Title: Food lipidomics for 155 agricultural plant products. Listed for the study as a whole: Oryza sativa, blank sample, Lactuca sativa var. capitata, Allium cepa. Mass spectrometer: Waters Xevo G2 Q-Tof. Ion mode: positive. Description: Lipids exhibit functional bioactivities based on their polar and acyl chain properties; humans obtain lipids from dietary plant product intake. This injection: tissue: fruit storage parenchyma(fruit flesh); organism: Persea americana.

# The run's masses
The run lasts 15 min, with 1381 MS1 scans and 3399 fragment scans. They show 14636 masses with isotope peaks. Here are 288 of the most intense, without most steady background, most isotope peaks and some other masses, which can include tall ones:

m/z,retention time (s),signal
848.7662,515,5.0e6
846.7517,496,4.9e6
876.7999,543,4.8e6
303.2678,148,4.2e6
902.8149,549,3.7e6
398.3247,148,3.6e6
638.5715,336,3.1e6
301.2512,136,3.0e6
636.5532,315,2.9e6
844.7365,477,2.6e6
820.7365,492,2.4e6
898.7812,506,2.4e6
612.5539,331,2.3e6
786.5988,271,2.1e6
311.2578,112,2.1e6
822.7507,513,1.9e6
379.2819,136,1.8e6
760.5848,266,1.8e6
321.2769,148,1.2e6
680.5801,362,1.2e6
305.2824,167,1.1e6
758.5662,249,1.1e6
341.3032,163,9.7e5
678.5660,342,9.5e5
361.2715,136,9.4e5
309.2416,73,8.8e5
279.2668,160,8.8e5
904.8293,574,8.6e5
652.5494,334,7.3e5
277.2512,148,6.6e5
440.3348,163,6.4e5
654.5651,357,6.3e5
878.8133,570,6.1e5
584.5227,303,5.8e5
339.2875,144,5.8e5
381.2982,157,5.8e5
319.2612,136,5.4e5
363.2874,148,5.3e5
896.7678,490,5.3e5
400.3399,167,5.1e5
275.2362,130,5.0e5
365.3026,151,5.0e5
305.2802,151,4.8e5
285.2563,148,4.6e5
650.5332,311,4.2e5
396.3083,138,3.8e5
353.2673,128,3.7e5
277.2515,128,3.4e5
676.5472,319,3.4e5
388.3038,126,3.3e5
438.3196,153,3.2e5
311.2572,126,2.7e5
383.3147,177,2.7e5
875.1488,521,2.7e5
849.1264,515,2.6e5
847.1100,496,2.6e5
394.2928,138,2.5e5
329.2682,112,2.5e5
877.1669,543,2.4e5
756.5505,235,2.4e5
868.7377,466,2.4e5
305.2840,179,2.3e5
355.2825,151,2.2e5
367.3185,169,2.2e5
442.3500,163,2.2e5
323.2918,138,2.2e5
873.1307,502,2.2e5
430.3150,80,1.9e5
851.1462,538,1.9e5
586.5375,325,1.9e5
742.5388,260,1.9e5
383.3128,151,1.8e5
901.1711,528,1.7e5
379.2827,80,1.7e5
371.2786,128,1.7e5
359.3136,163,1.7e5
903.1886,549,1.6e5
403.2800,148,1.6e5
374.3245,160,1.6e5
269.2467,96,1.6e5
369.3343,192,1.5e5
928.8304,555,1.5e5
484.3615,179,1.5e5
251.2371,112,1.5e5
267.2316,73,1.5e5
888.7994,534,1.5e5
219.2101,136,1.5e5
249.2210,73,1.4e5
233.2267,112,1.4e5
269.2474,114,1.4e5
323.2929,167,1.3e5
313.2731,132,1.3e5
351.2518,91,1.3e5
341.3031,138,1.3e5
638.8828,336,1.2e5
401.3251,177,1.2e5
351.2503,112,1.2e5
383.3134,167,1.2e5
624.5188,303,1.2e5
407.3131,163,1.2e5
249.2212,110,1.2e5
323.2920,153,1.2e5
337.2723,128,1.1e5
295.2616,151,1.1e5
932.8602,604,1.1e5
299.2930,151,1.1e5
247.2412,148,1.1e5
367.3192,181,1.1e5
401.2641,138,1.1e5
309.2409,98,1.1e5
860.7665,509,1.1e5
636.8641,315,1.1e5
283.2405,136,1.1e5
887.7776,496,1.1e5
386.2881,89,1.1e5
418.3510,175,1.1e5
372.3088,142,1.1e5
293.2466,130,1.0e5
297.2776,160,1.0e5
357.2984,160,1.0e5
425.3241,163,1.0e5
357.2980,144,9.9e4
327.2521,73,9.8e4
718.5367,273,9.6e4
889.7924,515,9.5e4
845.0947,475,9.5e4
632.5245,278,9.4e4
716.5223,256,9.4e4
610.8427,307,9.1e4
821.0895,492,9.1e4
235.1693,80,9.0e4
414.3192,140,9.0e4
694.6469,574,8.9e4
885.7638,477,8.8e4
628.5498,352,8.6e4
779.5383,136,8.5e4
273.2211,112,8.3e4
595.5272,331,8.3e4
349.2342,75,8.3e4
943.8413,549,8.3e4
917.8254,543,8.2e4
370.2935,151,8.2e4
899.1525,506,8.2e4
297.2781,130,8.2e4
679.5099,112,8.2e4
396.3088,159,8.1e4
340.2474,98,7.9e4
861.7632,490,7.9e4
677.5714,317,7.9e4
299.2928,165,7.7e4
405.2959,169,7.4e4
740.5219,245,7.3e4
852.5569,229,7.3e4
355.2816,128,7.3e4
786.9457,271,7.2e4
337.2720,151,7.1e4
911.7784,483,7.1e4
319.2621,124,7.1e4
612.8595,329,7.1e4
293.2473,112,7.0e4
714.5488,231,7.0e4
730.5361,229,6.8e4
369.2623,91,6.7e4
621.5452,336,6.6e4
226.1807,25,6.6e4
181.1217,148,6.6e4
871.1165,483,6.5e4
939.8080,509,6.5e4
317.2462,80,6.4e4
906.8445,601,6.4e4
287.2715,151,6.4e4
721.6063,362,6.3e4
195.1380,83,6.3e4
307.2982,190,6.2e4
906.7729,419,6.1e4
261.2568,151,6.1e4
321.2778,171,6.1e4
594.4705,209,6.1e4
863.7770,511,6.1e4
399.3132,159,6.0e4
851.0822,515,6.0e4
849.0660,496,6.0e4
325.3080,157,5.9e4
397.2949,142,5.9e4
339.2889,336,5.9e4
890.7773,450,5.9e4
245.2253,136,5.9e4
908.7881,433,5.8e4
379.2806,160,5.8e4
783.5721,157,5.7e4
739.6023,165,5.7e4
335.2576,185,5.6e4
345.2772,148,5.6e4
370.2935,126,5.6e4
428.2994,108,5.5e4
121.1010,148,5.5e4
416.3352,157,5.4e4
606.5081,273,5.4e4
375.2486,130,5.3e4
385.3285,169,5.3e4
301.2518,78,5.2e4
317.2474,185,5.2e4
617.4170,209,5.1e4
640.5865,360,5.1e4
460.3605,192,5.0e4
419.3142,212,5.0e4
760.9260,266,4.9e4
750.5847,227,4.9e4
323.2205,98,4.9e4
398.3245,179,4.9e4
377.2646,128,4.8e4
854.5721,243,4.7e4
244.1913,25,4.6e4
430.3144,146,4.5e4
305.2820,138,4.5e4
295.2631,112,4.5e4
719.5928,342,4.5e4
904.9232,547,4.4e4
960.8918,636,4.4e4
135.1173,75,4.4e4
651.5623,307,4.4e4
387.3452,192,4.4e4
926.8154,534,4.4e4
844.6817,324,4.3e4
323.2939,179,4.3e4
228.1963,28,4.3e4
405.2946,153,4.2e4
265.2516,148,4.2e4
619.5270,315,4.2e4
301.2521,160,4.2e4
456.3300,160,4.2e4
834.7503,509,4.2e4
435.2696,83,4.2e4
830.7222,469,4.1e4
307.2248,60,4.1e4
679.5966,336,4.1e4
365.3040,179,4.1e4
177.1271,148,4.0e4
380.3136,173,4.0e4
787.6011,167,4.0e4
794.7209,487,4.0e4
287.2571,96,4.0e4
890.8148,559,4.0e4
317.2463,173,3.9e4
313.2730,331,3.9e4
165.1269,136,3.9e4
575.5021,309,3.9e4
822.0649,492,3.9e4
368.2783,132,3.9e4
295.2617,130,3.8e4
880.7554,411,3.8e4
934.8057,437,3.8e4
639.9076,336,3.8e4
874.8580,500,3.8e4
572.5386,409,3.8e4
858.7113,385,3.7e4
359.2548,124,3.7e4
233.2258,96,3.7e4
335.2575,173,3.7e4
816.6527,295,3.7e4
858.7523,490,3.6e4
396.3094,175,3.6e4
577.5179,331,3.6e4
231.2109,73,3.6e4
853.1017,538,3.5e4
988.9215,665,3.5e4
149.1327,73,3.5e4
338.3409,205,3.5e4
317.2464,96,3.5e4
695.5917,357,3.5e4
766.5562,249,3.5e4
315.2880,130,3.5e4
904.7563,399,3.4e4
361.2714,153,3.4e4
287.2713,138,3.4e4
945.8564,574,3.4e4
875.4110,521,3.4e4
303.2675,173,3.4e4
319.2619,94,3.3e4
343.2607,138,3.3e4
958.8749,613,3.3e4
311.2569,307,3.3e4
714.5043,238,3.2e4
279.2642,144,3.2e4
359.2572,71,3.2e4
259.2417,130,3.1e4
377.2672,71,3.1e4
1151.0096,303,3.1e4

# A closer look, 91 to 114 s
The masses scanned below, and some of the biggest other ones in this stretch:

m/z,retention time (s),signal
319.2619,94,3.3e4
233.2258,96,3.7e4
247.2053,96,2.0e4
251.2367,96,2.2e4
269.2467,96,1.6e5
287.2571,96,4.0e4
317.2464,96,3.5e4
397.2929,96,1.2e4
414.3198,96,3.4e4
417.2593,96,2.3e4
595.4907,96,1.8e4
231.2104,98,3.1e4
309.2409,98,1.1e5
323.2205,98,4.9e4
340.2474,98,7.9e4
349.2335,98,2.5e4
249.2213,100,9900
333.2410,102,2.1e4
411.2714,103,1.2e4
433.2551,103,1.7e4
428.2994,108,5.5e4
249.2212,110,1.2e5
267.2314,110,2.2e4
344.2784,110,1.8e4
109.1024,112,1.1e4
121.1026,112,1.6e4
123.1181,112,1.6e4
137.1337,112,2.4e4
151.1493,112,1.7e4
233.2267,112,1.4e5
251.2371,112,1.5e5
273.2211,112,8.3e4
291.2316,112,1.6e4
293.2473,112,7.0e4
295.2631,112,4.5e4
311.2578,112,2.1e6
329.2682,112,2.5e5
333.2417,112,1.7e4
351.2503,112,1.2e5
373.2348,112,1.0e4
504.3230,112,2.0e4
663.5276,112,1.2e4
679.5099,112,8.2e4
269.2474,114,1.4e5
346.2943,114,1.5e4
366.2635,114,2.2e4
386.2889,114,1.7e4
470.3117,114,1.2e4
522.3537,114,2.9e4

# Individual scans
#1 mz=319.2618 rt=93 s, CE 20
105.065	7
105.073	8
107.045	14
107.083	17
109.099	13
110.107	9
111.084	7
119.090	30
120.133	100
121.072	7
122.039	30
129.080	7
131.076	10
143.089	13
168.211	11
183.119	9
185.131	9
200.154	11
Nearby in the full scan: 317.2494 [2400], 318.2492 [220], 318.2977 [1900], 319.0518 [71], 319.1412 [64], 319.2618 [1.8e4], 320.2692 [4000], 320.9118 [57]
Tentative composition C21H35O2+. Some main peaks are unassigned, so the spectrum may be mixed.

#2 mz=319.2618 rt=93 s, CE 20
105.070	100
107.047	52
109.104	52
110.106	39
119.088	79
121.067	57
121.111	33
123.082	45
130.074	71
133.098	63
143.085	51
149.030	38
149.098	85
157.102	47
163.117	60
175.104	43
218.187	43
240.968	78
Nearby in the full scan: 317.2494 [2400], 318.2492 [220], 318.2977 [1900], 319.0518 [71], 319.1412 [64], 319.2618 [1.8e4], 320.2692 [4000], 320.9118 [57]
Ion formula C21H35O2+; adduct and structure open. Some main peaks are unassigned, so the spectrum may be mixed.

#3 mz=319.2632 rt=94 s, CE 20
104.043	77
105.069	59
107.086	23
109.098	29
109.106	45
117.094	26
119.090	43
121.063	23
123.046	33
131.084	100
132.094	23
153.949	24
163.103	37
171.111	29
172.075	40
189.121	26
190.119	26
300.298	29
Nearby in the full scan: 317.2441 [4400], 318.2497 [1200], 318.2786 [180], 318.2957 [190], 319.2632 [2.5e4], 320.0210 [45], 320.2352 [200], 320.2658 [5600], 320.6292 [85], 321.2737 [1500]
Tentative composition C21H35O2+. Some main peaks are unassigned, so the spectrum may be mixed.

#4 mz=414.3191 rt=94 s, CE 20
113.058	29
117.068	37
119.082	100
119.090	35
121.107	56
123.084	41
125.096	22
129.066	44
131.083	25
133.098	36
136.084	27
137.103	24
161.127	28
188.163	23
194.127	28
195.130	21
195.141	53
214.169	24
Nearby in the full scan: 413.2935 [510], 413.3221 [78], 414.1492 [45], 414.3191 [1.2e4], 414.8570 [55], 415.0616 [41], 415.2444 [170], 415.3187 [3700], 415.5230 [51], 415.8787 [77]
Tentative composition C23H44NO5+. This spectrum alone may not be enough to confirm it. Some main peaks are unassigned, so the spectrum may be mixed.

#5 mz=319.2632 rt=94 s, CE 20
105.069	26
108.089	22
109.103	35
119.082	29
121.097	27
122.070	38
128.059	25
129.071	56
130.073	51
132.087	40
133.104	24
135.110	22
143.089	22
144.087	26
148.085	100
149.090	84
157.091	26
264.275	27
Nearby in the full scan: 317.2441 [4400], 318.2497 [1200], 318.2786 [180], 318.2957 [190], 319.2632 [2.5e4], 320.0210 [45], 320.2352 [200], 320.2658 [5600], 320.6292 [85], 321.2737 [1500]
Tentative composition C21H35O2+. A better scan would help confirm this. Some main peaks are unassigned, so the spectrum may be mixed.

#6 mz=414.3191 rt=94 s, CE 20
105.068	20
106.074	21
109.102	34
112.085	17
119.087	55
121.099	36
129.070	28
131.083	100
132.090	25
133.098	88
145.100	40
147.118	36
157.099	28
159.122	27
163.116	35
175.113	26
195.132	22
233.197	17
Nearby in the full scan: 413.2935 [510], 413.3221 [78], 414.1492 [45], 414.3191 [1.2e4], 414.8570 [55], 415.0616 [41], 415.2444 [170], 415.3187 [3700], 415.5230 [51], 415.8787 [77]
Tentative composition C23H44NO5+. Some main peaks are unassigned, so the spectrum may be mixed.

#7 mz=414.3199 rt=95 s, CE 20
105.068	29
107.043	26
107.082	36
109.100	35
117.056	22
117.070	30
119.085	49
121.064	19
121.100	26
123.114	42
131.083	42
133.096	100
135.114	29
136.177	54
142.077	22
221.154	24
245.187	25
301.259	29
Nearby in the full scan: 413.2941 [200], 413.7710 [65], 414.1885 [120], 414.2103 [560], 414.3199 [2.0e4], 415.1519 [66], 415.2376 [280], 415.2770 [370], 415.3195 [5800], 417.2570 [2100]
Tentative composition C23H44NO5+. Some main peaks are unassigned, so the spectrum may be mixed.

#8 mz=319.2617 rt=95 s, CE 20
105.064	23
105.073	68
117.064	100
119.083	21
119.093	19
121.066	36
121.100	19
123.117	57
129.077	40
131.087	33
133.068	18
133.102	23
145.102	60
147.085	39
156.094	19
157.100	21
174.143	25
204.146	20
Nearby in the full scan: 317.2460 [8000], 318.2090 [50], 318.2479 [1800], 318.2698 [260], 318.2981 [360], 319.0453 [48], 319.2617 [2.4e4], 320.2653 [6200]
Tentative composition C21H35O2+. Some main peaks are unassigned, so the spectrum may be mixed.

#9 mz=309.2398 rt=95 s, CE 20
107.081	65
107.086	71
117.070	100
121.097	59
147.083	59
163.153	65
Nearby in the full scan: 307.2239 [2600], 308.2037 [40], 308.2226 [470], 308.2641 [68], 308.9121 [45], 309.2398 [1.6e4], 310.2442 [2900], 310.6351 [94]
Tentative composition C19H33O3+. A better scan would help confirm this. Some main peaks are unassigned, so the spectrum may be mixed.

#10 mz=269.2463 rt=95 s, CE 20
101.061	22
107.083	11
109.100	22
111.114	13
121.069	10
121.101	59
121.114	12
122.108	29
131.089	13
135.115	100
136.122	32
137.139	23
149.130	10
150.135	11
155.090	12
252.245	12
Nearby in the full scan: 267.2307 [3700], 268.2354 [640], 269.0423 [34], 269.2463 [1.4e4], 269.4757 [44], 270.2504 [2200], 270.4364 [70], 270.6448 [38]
Tentative composition C17H33O2+. A better scan would help confirm this. Some main peaks are unassigned, so the spectrum may be mixed.

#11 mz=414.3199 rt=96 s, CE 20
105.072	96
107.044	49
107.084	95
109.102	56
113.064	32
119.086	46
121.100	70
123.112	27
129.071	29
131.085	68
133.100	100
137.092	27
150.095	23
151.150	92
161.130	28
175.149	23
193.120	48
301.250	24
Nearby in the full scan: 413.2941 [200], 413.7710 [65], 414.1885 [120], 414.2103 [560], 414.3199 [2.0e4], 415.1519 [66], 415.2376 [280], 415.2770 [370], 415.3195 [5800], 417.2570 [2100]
Tentative composition C23H44NO5+. Some main peaks are unassigned, so the spectrum may be mixed.

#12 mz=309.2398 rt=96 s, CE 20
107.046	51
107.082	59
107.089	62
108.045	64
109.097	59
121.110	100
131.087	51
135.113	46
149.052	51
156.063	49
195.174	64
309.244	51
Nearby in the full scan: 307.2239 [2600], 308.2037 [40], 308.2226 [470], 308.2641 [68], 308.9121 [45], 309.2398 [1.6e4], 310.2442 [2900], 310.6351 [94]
Tentative composition C19H33O3+. A better scan would help confirm this. Some main peaks are unassigned, so the spectrum may be mixed.

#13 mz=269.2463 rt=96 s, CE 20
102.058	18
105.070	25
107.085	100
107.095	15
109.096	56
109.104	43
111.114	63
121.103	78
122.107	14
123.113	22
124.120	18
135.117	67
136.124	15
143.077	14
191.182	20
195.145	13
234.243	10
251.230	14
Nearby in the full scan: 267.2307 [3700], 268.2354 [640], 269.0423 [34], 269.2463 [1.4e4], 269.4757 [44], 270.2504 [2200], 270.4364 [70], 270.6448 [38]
Tentative composition C17H33O2+. Some main peaks are unassigned, so the spectrum may be mixed.

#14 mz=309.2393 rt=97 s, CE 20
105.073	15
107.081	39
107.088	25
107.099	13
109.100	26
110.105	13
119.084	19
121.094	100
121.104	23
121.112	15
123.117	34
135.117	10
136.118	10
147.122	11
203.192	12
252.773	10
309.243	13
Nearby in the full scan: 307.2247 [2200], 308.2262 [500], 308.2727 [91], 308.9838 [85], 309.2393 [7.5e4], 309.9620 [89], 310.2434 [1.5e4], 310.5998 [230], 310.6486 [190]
Tentative composition C19H33O3+. A better scan would help confirm this. Some main peaks are unassigned, so the spectrum may be mixed.

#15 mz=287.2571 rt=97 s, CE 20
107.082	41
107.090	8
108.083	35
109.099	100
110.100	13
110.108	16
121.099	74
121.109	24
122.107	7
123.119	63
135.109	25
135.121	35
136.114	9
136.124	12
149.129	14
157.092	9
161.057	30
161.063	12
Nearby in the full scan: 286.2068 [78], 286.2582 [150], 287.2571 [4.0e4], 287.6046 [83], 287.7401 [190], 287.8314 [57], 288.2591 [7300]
Tentative composition C17H35O3+. Some main peaks are unassigned, so the spectrum may be mixed.

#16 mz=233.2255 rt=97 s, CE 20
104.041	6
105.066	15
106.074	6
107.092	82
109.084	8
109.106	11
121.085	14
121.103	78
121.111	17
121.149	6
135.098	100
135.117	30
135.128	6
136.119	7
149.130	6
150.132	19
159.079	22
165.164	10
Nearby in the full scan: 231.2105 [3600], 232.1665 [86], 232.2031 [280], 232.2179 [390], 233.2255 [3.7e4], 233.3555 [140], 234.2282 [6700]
Tentative composition C17H29+. This spectrum alone may not be enough to confirm it. Some main peaks are unassigned, so the spectrum may be mixed.

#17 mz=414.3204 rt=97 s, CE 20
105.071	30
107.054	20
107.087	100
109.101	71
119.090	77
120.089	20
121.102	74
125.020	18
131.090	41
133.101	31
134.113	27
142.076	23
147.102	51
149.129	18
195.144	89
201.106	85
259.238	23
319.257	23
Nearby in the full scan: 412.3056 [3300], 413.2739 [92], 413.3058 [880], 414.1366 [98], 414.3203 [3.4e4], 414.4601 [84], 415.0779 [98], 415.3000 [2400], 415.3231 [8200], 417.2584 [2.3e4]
Tentative composition C23H44NO5+. Some main peaks are unassigned, so the spectrum may be mixed.

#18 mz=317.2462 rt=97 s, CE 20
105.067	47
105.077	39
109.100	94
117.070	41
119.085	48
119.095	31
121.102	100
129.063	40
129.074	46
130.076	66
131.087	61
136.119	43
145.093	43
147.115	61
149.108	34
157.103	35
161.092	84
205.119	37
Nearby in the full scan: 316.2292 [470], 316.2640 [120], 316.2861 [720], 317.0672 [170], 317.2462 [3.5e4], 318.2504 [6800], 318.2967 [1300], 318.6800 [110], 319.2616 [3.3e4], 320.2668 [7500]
Ion formula C21H33O2+; adduct and structure open. Some main peaks are unassigned, so the spectrum may be mixed.

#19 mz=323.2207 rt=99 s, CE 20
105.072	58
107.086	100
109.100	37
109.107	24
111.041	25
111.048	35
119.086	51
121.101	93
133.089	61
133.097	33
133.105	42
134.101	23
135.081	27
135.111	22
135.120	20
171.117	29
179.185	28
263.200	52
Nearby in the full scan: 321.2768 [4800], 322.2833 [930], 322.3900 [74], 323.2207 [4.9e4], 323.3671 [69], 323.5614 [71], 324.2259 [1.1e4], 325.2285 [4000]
Ion formula C19H31O4+; adduct and structure open. Some main peaks are unassigned, so the spectrum may be mixed.

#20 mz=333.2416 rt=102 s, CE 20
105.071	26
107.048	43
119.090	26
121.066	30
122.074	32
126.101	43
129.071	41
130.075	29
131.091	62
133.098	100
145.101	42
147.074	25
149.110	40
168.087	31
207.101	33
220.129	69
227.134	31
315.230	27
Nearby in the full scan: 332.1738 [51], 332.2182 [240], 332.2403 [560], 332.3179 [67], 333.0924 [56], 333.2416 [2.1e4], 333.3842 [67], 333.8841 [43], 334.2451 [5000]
Ion formula C21H33O3+; adduct and structure open. Some main peaks are unassigned, so the spectrum may be mixed.

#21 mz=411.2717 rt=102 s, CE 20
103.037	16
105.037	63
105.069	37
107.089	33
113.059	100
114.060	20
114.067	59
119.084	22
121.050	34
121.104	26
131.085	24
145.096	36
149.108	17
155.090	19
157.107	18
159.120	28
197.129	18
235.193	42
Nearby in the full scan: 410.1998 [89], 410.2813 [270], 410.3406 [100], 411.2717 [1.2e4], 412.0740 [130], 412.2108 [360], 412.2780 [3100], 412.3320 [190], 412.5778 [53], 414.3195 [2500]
Tentative composition C23H39O6+. A better scan would help confirm this. Some main peaks are unassigned, so the spectrum may be mixed.

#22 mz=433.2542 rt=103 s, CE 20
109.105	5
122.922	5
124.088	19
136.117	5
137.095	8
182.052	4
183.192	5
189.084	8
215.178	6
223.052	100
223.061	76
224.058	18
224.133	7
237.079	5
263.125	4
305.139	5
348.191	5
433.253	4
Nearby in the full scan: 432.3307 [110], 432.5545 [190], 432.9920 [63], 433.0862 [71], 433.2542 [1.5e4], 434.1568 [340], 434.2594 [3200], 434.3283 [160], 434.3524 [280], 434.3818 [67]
Tentative composition C23H38NaO6+. This ion alone may not settle the call.

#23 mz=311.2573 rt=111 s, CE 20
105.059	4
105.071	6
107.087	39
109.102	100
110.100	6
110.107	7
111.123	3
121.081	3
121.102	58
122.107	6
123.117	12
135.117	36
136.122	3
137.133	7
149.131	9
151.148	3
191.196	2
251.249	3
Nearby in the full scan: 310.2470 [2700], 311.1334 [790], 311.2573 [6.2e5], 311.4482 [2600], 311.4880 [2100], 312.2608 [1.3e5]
Ion formula C19H35O3+; adduct and structure open.
Assigned peaks: 137.133: C10H17+ (loss of C9H18O3) | 109.102: C8H13+ | 105.071: C8H9+

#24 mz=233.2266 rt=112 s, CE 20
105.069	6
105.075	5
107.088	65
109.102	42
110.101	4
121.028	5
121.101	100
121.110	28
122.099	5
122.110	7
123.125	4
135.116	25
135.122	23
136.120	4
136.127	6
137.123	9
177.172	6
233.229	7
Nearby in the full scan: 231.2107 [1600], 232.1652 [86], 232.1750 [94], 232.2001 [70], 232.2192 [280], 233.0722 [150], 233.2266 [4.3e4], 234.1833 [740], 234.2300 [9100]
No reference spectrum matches. Formula: undetermined. Small ions: 109.102 C8H13+, 105.069 C8H9+.

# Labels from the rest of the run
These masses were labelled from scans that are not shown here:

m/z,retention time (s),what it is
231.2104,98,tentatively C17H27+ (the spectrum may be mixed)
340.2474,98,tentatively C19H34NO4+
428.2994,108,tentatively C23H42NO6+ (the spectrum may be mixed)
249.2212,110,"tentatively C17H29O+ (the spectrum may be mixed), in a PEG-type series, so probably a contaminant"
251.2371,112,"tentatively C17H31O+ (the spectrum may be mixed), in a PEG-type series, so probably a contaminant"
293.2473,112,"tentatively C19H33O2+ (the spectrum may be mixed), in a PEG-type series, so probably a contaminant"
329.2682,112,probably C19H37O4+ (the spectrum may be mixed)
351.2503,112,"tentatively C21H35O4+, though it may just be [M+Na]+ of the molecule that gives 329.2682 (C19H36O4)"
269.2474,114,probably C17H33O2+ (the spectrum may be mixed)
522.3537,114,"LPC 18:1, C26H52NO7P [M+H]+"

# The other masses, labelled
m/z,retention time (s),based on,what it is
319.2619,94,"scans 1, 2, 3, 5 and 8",tentatively C21H35O2+ (the spectrum may be mixed)
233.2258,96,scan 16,tentatively C17H29+ (the spectrum may be mixed)
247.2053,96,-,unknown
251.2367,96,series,"probably a PEG-type polymer or detergent, one of a series with steps of C2H4O"
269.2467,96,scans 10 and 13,tentatively C17H33O2+ (the spectrum may be mixed)
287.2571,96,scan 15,tentatively C17H35O3+ (the spectrum may be mixed)
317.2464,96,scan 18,probably C21H33O2+ (the spectrum may be mixed)
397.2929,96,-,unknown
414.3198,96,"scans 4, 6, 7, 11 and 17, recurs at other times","tentatively C23H44NO5+ (the spectrum may be mixed) (perhaps background, or a peak's tail)"
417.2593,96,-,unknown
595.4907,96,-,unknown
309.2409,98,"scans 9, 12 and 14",tentatively C19H33O3+ (the spectrum may be mixed)
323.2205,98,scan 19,probably C19H31O4+ (the spectrum may be mixed)
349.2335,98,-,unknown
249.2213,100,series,"probably a PEG-type polymer or detergent, one of a series with steps of C2H4O"
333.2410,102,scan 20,probably C21H33O3+ (the spectrum may be mixed)
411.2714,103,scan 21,tentatively C23H39O6+ (the spectrum may be mixed)
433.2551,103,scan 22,tentatively C23H38NaO6+
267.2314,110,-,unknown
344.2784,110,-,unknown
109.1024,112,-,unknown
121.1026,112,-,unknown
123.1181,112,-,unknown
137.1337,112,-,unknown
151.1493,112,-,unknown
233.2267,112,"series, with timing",probably [M+H-2H2O]+ of the molecule that gives 269.2474 (C17H32O2)
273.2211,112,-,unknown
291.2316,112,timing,probably [M+Na]+ of the molecule that gives 269.2474 (C17H32O2)
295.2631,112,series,"probably a PEG-type polymer or detergent, one of a series with steps of C2H4O"
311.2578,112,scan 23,C19H35O3+
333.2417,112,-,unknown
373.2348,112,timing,probably [M+2Na-H]+ of the molecule that gives 329.2682 (C19H36O4)
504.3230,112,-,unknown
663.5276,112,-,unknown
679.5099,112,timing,probably [2M+Na]+ of the molecule that gives 329.2682 (C19H36O4)
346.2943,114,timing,probably [M+NH4]+ of the molecule that gives 329.2682 (C19H36O4)
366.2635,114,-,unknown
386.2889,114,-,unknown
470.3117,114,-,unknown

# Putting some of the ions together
- At 112 s, 4 masses probably come from one molecule, C19H36O4: 329.2682 [M+H]+, 346.2943 [M+NH4]+, 373.2348 [M+2Na-H]+ and 679.5099 [2M+Na]+.
- At 114 s, 3 masses probably come from one molecule, C17H32O2: 269.2474 [M+H]+, 291.2316 [M+Na]+ and 233.2267 [M+H-2H2O]+.